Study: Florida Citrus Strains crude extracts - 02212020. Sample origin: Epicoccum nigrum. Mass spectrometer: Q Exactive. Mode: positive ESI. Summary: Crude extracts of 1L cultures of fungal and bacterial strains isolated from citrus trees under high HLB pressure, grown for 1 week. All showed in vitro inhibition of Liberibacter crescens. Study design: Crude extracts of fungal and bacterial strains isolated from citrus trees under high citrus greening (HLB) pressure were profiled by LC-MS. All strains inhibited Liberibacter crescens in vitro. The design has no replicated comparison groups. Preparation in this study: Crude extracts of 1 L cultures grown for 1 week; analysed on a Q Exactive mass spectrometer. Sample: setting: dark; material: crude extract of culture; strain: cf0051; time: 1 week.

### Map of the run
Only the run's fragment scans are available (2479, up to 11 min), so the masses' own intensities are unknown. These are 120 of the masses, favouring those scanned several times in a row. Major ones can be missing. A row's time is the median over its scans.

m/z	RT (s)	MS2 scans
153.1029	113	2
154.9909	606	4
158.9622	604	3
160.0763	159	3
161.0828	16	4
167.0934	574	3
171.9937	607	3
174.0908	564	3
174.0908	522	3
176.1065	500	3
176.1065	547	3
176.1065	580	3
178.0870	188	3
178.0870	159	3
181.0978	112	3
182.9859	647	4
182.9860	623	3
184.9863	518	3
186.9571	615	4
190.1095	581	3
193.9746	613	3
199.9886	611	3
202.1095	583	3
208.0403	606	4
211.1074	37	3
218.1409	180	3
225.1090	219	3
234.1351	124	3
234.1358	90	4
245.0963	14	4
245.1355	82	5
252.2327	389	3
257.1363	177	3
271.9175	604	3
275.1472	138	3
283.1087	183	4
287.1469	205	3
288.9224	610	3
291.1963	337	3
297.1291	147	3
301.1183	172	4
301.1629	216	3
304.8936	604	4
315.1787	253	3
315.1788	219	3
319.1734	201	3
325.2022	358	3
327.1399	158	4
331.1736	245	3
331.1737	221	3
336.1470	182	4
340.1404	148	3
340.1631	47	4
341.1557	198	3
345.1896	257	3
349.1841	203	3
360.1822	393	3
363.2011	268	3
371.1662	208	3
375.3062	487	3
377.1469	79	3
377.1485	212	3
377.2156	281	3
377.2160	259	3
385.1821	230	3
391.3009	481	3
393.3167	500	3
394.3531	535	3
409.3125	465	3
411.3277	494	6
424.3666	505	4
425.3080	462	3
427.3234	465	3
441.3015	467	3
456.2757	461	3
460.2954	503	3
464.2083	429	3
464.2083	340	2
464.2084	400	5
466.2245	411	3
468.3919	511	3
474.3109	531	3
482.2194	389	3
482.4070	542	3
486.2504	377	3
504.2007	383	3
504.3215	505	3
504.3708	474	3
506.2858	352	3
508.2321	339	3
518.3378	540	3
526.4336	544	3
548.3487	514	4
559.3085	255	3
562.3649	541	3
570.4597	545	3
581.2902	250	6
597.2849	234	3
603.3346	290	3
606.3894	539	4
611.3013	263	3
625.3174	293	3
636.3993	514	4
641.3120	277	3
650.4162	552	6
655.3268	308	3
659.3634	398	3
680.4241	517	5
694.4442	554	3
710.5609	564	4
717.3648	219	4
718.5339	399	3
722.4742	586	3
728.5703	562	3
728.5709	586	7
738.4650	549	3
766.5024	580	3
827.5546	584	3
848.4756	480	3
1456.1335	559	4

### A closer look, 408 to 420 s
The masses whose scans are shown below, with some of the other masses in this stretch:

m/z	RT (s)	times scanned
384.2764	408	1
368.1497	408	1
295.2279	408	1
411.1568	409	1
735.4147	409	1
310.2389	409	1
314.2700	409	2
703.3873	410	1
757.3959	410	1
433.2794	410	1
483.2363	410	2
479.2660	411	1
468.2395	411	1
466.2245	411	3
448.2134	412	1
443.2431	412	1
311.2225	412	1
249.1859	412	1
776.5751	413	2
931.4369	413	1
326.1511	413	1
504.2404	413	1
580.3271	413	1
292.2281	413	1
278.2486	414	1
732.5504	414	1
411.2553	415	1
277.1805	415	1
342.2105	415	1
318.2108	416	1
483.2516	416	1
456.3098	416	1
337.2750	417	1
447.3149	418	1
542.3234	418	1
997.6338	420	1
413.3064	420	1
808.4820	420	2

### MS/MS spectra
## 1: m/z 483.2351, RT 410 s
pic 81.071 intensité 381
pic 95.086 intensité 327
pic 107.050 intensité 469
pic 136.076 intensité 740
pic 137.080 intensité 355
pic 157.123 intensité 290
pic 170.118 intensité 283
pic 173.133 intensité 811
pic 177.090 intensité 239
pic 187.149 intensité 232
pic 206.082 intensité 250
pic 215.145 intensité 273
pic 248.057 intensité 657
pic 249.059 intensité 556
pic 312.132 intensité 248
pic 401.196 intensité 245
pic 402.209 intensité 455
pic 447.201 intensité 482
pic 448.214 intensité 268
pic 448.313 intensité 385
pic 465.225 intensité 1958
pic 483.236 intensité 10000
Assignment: Mass differences fit H2O to 465.225. By mass alone: 173.133 C13H17+, 157.123 C9H17O2+, 136.076 C8H10NO+, 107.050 C7H7O+, 95.086 C7H11+, 81.071 C6H9+. Often a marker: 136.076 (tyrosine immonium); isomers are possible. No confident formula. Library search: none.

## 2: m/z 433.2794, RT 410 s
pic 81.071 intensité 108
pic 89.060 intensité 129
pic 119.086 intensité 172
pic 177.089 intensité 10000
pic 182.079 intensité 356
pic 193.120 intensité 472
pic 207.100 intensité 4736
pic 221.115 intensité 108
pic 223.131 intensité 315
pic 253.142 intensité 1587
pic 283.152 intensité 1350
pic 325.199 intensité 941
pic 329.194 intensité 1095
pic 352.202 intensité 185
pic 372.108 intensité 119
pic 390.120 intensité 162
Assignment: Ion formula probably C18H37N6O6+. Estimated probability 0.71.
Chance of each structure for C18H36N6O6 [M+H]+:
- CC(C)OCN(CO)c1nc(N(CO)COC(C)C)nc(N(CO)COC(C)C)n1, p=0.06
- CCC(CN(COC)c1nc(N(COC)COC)nc(N(COC)COC)n1)OC, p=0.04
- not listed, p=0.90
Peak formulas, by exact mass:
- 329.194 C13H25N6O4+
- 253.142 C9H21N2O6+
- 207.100 C8H11N6O+
- 177.089 C7H9N6+

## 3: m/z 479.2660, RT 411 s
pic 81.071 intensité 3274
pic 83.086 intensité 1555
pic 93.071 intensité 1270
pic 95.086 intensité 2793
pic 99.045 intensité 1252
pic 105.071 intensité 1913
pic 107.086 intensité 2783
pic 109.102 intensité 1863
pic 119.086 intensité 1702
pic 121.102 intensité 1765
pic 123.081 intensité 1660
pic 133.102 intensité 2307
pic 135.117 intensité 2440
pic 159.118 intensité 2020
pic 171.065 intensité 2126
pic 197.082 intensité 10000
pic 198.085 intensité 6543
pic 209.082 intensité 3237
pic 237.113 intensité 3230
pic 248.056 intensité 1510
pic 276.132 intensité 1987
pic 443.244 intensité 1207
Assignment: Ion formula probably C26H39O8+. Estimated probability 0.80.
Peak formulas, by exact mass:
- 443.244 C26H35O6+ loss of 2 H2O
- 237.113 C13H17O4+
- 209.082 C11H13O4+
- 197.082 C10H13O4+
- 171.065 C8H11O4+
- 159.118 C12H15+
- 135.117 C10H15+
- 133.102 C10H13+
- 123.081 C8H11O+
- 121.102 C9H13+
- 119.086 C9H11+
- 109.102 C8H13+
- 107.086 C8H11+
- 105.071 C8H9+
- 99.045 C5H7O2+
- 95.086 C7H11+
- 93.071 C7H9+
- 83.086 C6H11+
- 81.071 C6H9+

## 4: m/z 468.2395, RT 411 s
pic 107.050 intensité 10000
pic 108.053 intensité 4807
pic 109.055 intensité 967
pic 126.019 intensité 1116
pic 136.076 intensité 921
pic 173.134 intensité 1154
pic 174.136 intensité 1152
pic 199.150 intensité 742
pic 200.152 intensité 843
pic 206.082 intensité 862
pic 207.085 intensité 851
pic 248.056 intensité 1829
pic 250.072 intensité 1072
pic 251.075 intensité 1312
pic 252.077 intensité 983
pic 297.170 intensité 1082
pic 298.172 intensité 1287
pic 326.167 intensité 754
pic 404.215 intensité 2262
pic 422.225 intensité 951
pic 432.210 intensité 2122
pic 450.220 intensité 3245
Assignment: C27H34NO6+; most likely C27H33NO6 as [M+H]+. No structure assigned. A better scan would help confirm this. Estimated probability 0.89.
Peak formulas, by exact mass:
- 250.072 C12H12NO5+
- 248.056 C12H10NO5+
- 206.082 C11H12NO3+
- 173.134 C13H17+
- 136.076 C8H10NO+
- 126.019 C5H4NO3+
- 107.050 C7H7O+

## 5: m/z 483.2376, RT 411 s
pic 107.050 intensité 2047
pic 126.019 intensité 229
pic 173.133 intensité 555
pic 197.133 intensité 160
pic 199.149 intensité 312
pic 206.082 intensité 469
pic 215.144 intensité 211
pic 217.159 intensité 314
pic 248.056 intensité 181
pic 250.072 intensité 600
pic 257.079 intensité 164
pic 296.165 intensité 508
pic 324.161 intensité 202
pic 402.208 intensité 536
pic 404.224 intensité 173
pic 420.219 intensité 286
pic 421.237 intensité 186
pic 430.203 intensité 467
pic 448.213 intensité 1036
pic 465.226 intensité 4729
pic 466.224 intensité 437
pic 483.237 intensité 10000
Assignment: By mass alone: 173.133 C13H17+, 107.050 C7H7O+. No confident formula. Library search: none.

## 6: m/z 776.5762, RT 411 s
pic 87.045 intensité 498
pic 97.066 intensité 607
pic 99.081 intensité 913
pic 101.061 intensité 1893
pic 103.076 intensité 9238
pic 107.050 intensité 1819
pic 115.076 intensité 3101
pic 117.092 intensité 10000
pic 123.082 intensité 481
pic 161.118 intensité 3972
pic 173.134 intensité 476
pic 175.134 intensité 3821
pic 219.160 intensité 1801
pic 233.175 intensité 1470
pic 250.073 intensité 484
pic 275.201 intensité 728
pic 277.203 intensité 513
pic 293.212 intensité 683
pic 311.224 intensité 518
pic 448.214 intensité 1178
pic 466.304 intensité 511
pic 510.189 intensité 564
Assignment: C38H82NO14+; most likely C38H78O14 as [M+NH4]+. No structure assigned. Estimated probability 0.75.
Chance of each structure for C38H78O14 [M+NH4]+:
- CCOCC(O)COC(C)COC(C)COC(C)COC(C)COC(C)COC(C)COC(C)COC(C)COC(C)COC(C)COC(C)CO, p=0.13
- CC(O)COC(C)COC(C)COC(C)COC(C)COC(C)COC(C)COC(C)COC(C)COC(C)COC(C)COC(C)COCCO (in silico), p=0.08
- CC(CO)OCC(C)OCC(C)OCC(C)OCC(C)OCC(C)OCC(C)OCC(C)OCC(C)OCC(C)OCC(C)OCC(C)OCCO (in silico), p=0.06
- not listed, p=0.73
Peak formulas, by exact mass:
- 311.224 C18H31O4+
- 293.212 C18H29O3+
- 277.203 C14H29O5+
- 250.073 C12H12NO5+
- 233.175 C12H25O4+
- 219.160 C11H23O4+
- 175.134 C9H19O3+
- 173.134 C13H17+
- 161.118 C8H17O3+
- 123.082 C8H11O+
- 117.092 C6H13O2+
- 115.076 C6H11O2+
- 107.050 C7H7O+
- 103.076 C5H11O2+
- 101.061 C5H9O2+
- 99.081 C6H11O+
- 97.066 C6H9O+
- 87.045 C4H7O2+

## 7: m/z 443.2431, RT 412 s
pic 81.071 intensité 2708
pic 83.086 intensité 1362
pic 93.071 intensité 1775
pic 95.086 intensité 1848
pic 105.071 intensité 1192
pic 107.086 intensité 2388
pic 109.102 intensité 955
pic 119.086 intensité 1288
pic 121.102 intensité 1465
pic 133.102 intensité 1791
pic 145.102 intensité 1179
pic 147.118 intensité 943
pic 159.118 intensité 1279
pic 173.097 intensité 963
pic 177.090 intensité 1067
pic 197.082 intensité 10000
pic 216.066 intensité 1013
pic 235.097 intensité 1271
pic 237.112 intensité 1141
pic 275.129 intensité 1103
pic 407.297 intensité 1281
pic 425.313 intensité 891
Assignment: By mass alone: 159.118 C12H15+, 147.118 C11H15+, 145.102 C11H13+, 133.102 C10H13+, 121.102 C9H13+, 119.086 C9H11+, 109.102 C8H13+, 107.086 C8H11+, 105.071 C8H9+, 95.086 C7H11+, 93.071 C7H9+, 83.086 C6H11+, 81.071 C6H9+. No confident formula. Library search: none.

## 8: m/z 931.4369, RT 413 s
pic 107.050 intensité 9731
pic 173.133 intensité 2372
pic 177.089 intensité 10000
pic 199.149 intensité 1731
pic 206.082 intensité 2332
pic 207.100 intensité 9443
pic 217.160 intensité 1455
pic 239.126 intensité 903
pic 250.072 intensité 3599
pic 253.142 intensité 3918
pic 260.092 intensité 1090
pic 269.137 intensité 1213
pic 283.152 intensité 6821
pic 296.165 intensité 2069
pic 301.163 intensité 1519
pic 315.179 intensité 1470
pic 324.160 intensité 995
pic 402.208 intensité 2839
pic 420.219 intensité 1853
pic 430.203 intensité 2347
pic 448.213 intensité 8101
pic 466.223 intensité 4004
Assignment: By mass alone: 173.133 C13H17+, 107.050 C7H7O+. No confident formula. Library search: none.

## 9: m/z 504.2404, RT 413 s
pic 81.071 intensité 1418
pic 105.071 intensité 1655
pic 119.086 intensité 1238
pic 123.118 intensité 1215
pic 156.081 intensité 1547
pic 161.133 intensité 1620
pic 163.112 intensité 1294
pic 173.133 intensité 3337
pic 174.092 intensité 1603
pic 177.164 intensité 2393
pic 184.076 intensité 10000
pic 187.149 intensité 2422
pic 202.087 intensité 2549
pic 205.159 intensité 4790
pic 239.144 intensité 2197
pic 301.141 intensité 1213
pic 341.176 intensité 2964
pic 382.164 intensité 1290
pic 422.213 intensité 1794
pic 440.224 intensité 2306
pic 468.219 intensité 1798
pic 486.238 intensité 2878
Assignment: Mass differences fit 2 H2O to 468.219, CH2O2 + H2O to 440.224. Formula candidates: C30H34NO6+, score 0.70. Assuming C30H34NO6+: assigned product ions: 468.219 C30H30NO4+, 440.224 C29H30NO3+, 422.213 C29H28NO2+, 341.176 C21H25O4+, 239.144 C17H19O+, 205.159 C14H21O+, 202.087 C12H12NO2+, 187.149 C14H19+, 184.076 C12H10NO+, 177.164 C13H21+, 174.092 C11H12NO+, 173.133 C13H17+, 163.112 C11H15O+, 161.133 C12H17+, 156.081 C11H10N+, 123.118 C9H15+, 119.086 C9H11+, 105.071 C8H9+, 81.071 C6H9+. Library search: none.

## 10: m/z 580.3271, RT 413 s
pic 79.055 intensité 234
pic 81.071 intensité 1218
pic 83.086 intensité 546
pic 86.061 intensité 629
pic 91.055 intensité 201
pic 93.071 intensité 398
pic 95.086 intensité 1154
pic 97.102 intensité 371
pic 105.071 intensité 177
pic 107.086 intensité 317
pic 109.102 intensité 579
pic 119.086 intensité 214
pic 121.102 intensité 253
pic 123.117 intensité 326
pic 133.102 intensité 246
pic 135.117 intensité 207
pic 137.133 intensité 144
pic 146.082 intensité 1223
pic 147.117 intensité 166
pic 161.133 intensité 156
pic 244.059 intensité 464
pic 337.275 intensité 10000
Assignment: C27H51NO10P+; most likely C27H50NO10P as [M+H]+. No structure assigned. Estimated probability 0.77.
Peak formulas, by exact mass:
- 337.275 C21H37O3+
- 244.059 C6H15NO7P+
- 146.082 C6H12NO3+
- 109.102 C8H13+
- 95.086 C7H11+
- 86.061 C4H8NO+
- 83.086 C6H11+
- 81.071 C6H9+

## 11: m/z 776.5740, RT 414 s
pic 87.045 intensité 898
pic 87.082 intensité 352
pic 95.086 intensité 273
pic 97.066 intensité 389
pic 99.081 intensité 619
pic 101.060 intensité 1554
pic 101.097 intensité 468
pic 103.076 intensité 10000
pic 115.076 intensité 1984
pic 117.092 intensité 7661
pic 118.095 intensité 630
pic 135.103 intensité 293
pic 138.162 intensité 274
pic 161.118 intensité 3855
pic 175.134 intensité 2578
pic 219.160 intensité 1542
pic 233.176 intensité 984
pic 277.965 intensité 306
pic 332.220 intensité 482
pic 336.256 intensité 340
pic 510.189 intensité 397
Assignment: C38H82NO14+; most likely C38H78O14 as [M+NH4]+. No structure assigned. Estimated probability 0.77.
Chance of each structure for C38H78O14 [M+NH4]+:
- CCOCC(O)COC(C)COC(C)COC(C)COC(C)COC(C)COC(C)COC(C)COC(C)COC(C)COC(C)COC(C)CO, p=0.13
- CC(O)COC(C)COC(C)COC(C)COC(C)COC(C)COC(C)COC(C)COC(C)COC(C)COC(C)COC(C)COCCO (in silico), p=0.08
- CC(CO)OCC(C)OCC(C)OCC(C)OCC(C)OCC(C)OCC(C)OCC(C)OCC(C)OCC(C)OCC(C)OCC(C)OCCO (in silico), p=0.06
- not listed, p=0.73
Peak formulas, by exact mass:
- 233.176 C12H25O4+
- 219.160 C11H23O4+
- 175.134 C9H19O3+
- 161.118 C8H17O3+
- 117.092 C6H13O2+
- 115.076 C6H11O2+
- 103.076 C5H11O2+
- 101.097 C6H13O+
- 101.060 C5H9O2+
- 99.081 C6H11O+
- 87.045 C4H7O2+

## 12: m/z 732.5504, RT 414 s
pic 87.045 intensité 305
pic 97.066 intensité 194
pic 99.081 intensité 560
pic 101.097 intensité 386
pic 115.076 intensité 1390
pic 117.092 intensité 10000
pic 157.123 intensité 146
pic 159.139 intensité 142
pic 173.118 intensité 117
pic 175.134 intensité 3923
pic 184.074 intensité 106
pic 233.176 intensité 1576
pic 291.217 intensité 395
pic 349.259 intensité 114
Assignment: Likely PPG (12), CC(O)COC(C)COC(C)COC(C)COC(C)COC(C)COC(C)COC(C)COC(C)COC(C)COC(C)COC(C)CO (C36H74O13, [M+NH4]+). Estimated probability 0.89. Likely class: Organooxygen compounds.
Chance of each structure for C36H74O13 [M+NH4]+:
- PPG (12), CC(O)COC(C)COC(C)COC(C)COC(C)COC(C)COC(C)COC(C)COC(C)COC(C)COC(C)COC(C)CO, p=0.89
- not listed, p=0.11
Peak formulas, by exact mass:
- 233.176 C12H25O4+
- 175.134 C9H19O3+
- 117.092 C6H13O2+
- 115.076 C6H11O2+
- 99.081 C6H11O+

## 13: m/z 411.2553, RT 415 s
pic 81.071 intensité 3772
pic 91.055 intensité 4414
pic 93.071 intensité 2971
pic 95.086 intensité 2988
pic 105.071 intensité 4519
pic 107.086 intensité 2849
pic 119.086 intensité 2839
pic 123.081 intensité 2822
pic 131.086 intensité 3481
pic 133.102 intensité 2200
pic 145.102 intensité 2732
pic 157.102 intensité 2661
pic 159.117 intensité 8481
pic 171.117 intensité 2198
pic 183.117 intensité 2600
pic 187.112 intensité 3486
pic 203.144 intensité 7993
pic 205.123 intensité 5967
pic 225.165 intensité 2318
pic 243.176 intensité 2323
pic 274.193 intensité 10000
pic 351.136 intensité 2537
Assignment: Formula C26H34O4 ([M+H]+), rings plus double bonds: 10. No structure assigned.
Peak formulas, by exact mass:
- 274.193 C18H26O2+•
- 243.176 C17H23O+
- 225.165 C17H21+
- 205.123 C13H17O2+
- 203.144 C14H19O+
- 187.112 C13H15O+
- 183.117 C14H15+
- 171.117 C13H15+
- 159.117 C12H15+
- 157.102 C12H13+
- 145.102 C11H13+
- 133.102 C10H13+
- 131.086 C10H11+
- 123.081 C8H11O+
- 119.086 C9H11+
- 107.086 C8H11+
- 105.071 C8H9+
- 95.086 C7H11+
- 93.071 C7H9+
- 91.055 C7H7+
- 81.071 C6H9+

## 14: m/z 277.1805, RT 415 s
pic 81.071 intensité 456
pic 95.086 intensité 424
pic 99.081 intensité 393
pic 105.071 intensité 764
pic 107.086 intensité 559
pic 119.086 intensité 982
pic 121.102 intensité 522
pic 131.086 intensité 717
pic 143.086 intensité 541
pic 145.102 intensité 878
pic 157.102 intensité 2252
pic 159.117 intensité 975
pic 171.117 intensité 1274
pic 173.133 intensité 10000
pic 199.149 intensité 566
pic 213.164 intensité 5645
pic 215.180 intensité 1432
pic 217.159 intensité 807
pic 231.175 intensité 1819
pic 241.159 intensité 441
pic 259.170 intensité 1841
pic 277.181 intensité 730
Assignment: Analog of Damsin (C=C1C(=O)OC2C1CCC(C)C1CCC(=O)C12C); mass difference +28.0313, +C2H4. Ion C17H25O3+, neutral C17H24O3. The link is tentative.
Peak formulas, by exact mass:
- 277.181 C17H25O3+ (precursor)
- 259.170 C17H23O2+ loss of H2O
- 241.159 C17H21O+ loss of 2 H2O
- 231.175 C16H23O+ loss of CH2O2
- 217.159 C15H21O+ loss of C2H4O2
- 215.180 C16H23+ loss of CH2O3
- 213.164 C16H21+ loss of CH2O2 + H2O
- 199.149 C15H19+ loss of C2H6O3
- 173.133 C13H17+
- 171.117 C13H15+
- 159.117 C12H15+
- 157.102 C12H13+
- 145.102 C11H13+
- 143.086 C11H11+
- 131.086 C10H11+
- 121.102 C9H13+
- 119.086 C9H11+
- 107.086 C8H11+
- 105.071 C8H9+
- 95.086 C7H11+
- 81.071 C6H9+

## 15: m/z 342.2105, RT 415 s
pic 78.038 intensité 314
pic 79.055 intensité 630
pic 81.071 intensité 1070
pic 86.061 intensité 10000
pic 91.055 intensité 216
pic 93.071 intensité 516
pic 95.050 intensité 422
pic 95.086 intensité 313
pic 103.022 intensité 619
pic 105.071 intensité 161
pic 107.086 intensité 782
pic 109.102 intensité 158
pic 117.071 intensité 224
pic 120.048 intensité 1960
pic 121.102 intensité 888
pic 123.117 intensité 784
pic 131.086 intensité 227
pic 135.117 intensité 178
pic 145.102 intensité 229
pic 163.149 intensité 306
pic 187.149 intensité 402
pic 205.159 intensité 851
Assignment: Composition C18H32NO3S+; not identified further. Estimated probability 0.98.
Peak formulas, by exact mass:
- 205.159 C14H21O+
- 187.149 C14H19+
- 123.117 C9H15+
- 121.102 C9H13+
- 120.048 C4H10NOS+
- 107.086 C8H11+
- 103.022 C4H7OS+
- 95.050 C6H7O+
- 93.071 C7H9+
- 86.061 C4H8NO+
- 81.071 C6H9+
- 79.055 C6H7+

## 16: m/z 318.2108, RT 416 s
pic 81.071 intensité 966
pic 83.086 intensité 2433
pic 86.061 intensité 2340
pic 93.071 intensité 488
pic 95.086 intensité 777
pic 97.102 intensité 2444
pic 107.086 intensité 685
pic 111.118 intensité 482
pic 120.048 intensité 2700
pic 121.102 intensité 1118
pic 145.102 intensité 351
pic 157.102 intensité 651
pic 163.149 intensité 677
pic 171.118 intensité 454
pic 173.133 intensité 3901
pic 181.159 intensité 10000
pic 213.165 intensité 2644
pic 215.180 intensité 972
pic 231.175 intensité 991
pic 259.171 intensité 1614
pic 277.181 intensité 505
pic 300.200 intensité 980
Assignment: Formula candidates: C16H32NO3S+, score 0.89. Top candidate: [M+H]+ of C16H31NO3S. Assuming C16H32NO3S+: peaks explained: 300.200 C16H30NO2S+, 231.175 C16H23O+, 215.180 C16H23+, 213.165 C16H21+, 181.159 C12H21O+, 173.133 C13H17+, 171.118 C13H15+, 163.149 C12H19+, 157.102 C12H13+, 121.102 C9H13+, 120.048 C4H10NOS+, 111.118 C8H15+, 107.086 C8H11+, 97.102 C7H13+, 95.086 C7H11+, 93.071 C7H9+, 86.061 C4H8NO+, 83.086 C6H11+, 81.071 C6H9+. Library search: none.

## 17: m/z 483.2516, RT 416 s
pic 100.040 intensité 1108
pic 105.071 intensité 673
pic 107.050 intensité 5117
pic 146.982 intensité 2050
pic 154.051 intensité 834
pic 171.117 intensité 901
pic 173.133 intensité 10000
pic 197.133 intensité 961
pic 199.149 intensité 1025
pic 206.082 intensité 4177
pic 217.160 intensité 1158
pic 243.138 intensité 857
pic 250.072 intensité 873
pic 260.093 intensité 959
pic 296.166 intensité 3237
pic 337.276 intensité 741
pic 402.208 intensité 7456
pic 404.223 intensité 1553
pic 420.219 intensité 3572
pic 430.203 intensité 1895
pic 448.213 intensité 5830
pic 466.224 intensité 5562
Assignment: Formula candidates: C27H35N2O6+, score 0.70. Assuming C27H35N2O6+: assigned ions: 466.224 C27H32NO6+, 448.213 C27H30NO5+, 430.203 C27H28NO4+, 420.219 C26H30NO4+, 404.223 C26H30NO3+, 402.208 C26H28NO3+, 296.166 C19H22NO2+, 260.093 C14H14NO4+, 250.072 C12H12NO5+, 217.160 C15H21O+, 206.082 C11H12NO3+, 199.149 C15H19+, 197.133 C15H17+, 173.133 C13H17+, 171.117 C13H15+, 154.051 C7H8NO3+, 107.050 C7H7O+, 105.071 C8H9+, 100.040 C4H6NO2+. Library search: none.

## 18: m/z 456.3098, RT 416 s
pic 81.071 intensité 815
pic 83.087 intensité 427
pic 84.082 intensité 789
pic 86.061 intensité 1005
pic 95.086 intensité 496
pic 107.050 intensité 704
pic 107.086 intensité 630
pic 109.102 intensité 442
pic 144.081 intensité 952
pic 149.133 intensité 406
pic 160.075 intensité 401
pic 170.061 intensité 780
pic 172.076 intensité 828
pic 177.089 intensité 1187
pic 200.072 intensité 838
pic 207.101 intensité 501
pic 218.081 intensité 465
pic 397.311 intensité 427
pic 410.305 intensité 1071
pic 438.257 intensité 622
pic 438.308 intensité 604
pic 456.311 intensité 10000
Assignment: Mass differences fit CH2O2 to 410.305. By mass alone: 149.133 C11H17+, 144.081 C10H10N+, 109.102 C8H13+, 107.086 C8H11+, 107.050 C7H7O+, 95.086 C7H11+, 86.061 C4H8NO+, 84.082 C5H10N+, 83.087 C6H11+, 81.071 C6H9+. Often a marker: 84.082 (lysine or pipecolate immonium); isomers are possible. No confident formula. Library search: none.

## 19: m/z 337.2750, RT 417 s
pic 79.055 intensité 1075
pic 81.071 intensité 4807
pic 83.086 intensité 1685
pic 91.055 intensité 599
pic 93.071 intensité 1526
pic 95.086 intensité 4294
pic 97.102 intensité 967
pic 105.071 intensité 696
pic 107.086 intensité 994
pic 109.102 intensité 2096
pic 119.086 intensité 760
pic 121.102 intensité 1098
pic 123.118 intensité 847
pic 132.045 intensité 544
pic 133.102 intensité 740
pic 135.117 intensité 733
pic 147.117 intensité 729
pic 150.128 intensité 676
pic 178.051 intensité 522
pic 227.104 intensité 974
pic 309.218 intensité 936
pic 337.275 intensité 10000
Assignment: Composition C21H37O3+; not identified further. May be an in-source fragment. Estimated probability 1.00.
Peak formulas, by exact mass:
- 337.275 C21H37O3+ (precursor)
- 147.117 C11H15+
- 135.117 C10H15+
- 133.102 C10H13+
- 123.118 C9H15+
- 121.102 C9H13+
- 119.086 C9H11+
- 109.102 C8H13+
- 107.086 C8H11+
- 105.071 C8H9+
- 97.102 C7H13+
- 95.086 C7H11+
- 93.071 C7H9+
- 91.055 C7H7+
- 83.086 C6H11+
- 81.071 C6H9+
- 79.055 C6H7+

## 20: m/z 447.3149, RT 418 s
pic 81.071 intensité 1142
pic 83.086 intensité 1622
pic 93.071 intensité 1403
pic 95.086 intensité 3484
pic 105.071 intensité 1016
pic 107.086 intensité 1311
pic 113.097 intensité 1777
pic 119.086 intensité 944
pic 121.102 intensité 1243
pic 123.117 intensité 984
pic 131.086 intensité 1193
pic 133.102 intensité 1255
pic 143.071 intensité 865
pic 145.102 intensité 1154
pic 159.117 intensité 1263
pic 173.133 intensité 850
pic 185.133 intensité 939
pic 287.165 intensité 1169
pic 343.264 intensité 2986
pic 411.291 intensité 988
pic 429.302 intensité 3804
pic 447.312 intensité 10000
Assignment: By mass alone: 173.133 C13H17+, 159.117 C12H15+, 145.102 C11H13+, 143.071 C7H11O3+, 133.102 C10H13+, 131.086 C10H11+, 123.117 C9H15+, 121.102 C9H13+, 119.086 C9H11+, 113.097 C7H13O+, 107.086 C8H11+, 105.071 C8H9+, 95.086 C7H11+, 93.071 C7H9+, 83.086 C6H11+, 81.071 C6H9+. No confident formula. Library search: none.

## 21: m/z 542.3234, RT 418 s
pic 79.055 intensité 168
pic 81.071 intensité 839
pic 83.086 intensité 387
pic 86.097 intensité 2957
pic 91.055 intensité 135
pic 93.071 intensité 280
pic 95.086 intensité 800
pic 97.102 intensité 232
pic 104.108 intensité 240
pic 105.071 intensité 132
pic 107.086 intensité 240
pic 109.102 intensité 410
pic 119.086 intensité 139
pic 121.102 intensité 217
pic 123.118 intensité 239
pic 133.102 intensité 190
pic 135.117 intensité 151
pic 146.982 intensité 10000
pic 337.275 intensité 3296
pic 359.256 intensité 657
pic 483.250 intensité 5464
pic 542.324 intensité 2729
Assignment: C26H50NNaO7P+; most likely C26H50NO7P as [M+Na]+. No structure assigned. Estimated probability 0.98.
Peak formulas, by exact mass:
- 542.324 C26H50NNaO7P+ (precursor)
- 483.250 C23H41NaO7P+ loss of C3H9N
- 359.256 C21H36NaO3+
- 337.275 C21H37O3+
- 146.982 C2H5NaO4P+
- 109.102 C8H13+
- 95.086 C7H11+
- 86.097 C5H12N+
- 81.071 C6H9+

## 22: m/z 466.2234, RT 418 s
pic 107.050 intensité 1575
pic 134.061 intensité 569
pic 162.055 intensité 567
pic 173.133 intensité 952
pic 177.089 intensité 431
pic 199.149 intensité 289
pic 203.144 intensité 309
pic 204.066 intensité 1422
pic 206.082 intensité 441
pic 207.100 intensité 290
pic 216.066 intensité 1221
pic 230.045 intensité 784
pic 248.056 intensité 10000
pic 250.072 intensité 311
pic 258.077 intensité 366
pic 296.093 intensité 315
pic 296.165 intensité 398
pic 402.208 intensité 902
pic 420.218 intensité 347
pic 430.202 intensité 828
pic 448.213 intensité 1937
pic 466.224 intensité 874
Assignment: Composition C27H32NO6+; not identified further. Estimated probability 1.00.
Peak formulas, by exact mass:
- 466.224 C27H32NO6+ (precursor)
- 448.213 C27H30NO5+ loss of H2O
- 430.202 C27H28NO4+ loss of 2 H2O
- 402.208 C26H28NO3+ loss of CH2O2 + H2O
- 248.056 C12H10NO5+
- 230.045 C12H8NO4+
- 216.066 C12H10NO3+
- 206.082 C11H12NO3+
- 204.066 C11H10NO3+
- 173.133 C13H17+
- 162.055 C9H8NO2+
- 134.061 C8H8NO+
- 107.050 C7H7O+

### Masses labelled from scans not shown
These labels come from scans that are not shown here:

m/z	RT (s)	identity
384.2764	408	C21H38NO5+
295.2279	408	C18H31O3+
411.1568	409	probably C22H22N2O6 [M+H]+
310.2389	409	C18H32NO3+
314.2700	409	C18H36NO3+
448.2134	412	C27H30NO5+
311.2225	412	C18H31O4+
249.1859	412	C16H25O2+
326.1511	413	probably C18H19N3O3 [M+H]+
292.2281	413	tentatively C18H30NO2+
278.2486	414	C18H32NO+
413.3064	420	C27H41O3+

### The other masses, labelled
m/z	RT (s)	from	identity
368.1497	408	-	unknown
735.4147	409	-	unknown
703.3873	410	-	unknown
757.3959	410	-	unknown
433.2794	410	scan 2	tentatively C18H37N6O6+
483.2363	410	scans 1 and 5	unknown
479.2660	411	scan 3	tentatively C26H39O8+
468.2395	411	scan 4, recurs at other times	probably C27H33NO6 [M+H]+ (perhaps background, or a peak's tail)
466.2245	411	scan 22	C27H32NO6+
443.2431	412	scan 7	unknown
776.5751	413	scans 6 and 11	probably C38H78O14 [M+NH4]+
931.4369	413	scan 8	unknown
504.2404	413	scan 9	unknown
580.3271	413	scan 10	probably C27H50NO10P [M+H]+
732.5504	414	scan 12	likely PPG (12), C36H74O13 [M+NH4]+, usually a lab contaminant
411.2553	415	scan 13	probably C26H34O4 [M+H]+
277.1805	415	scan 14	C17H25O3+
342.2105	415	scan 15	C18H32NO3S+
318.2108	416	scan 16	unknown
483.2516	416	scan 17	unknown
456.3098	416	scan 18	unknown
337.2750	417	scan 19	C21H37O3+
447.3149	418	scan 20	unknown
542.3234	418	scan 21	probably C26H50NO7P [M+Na]+
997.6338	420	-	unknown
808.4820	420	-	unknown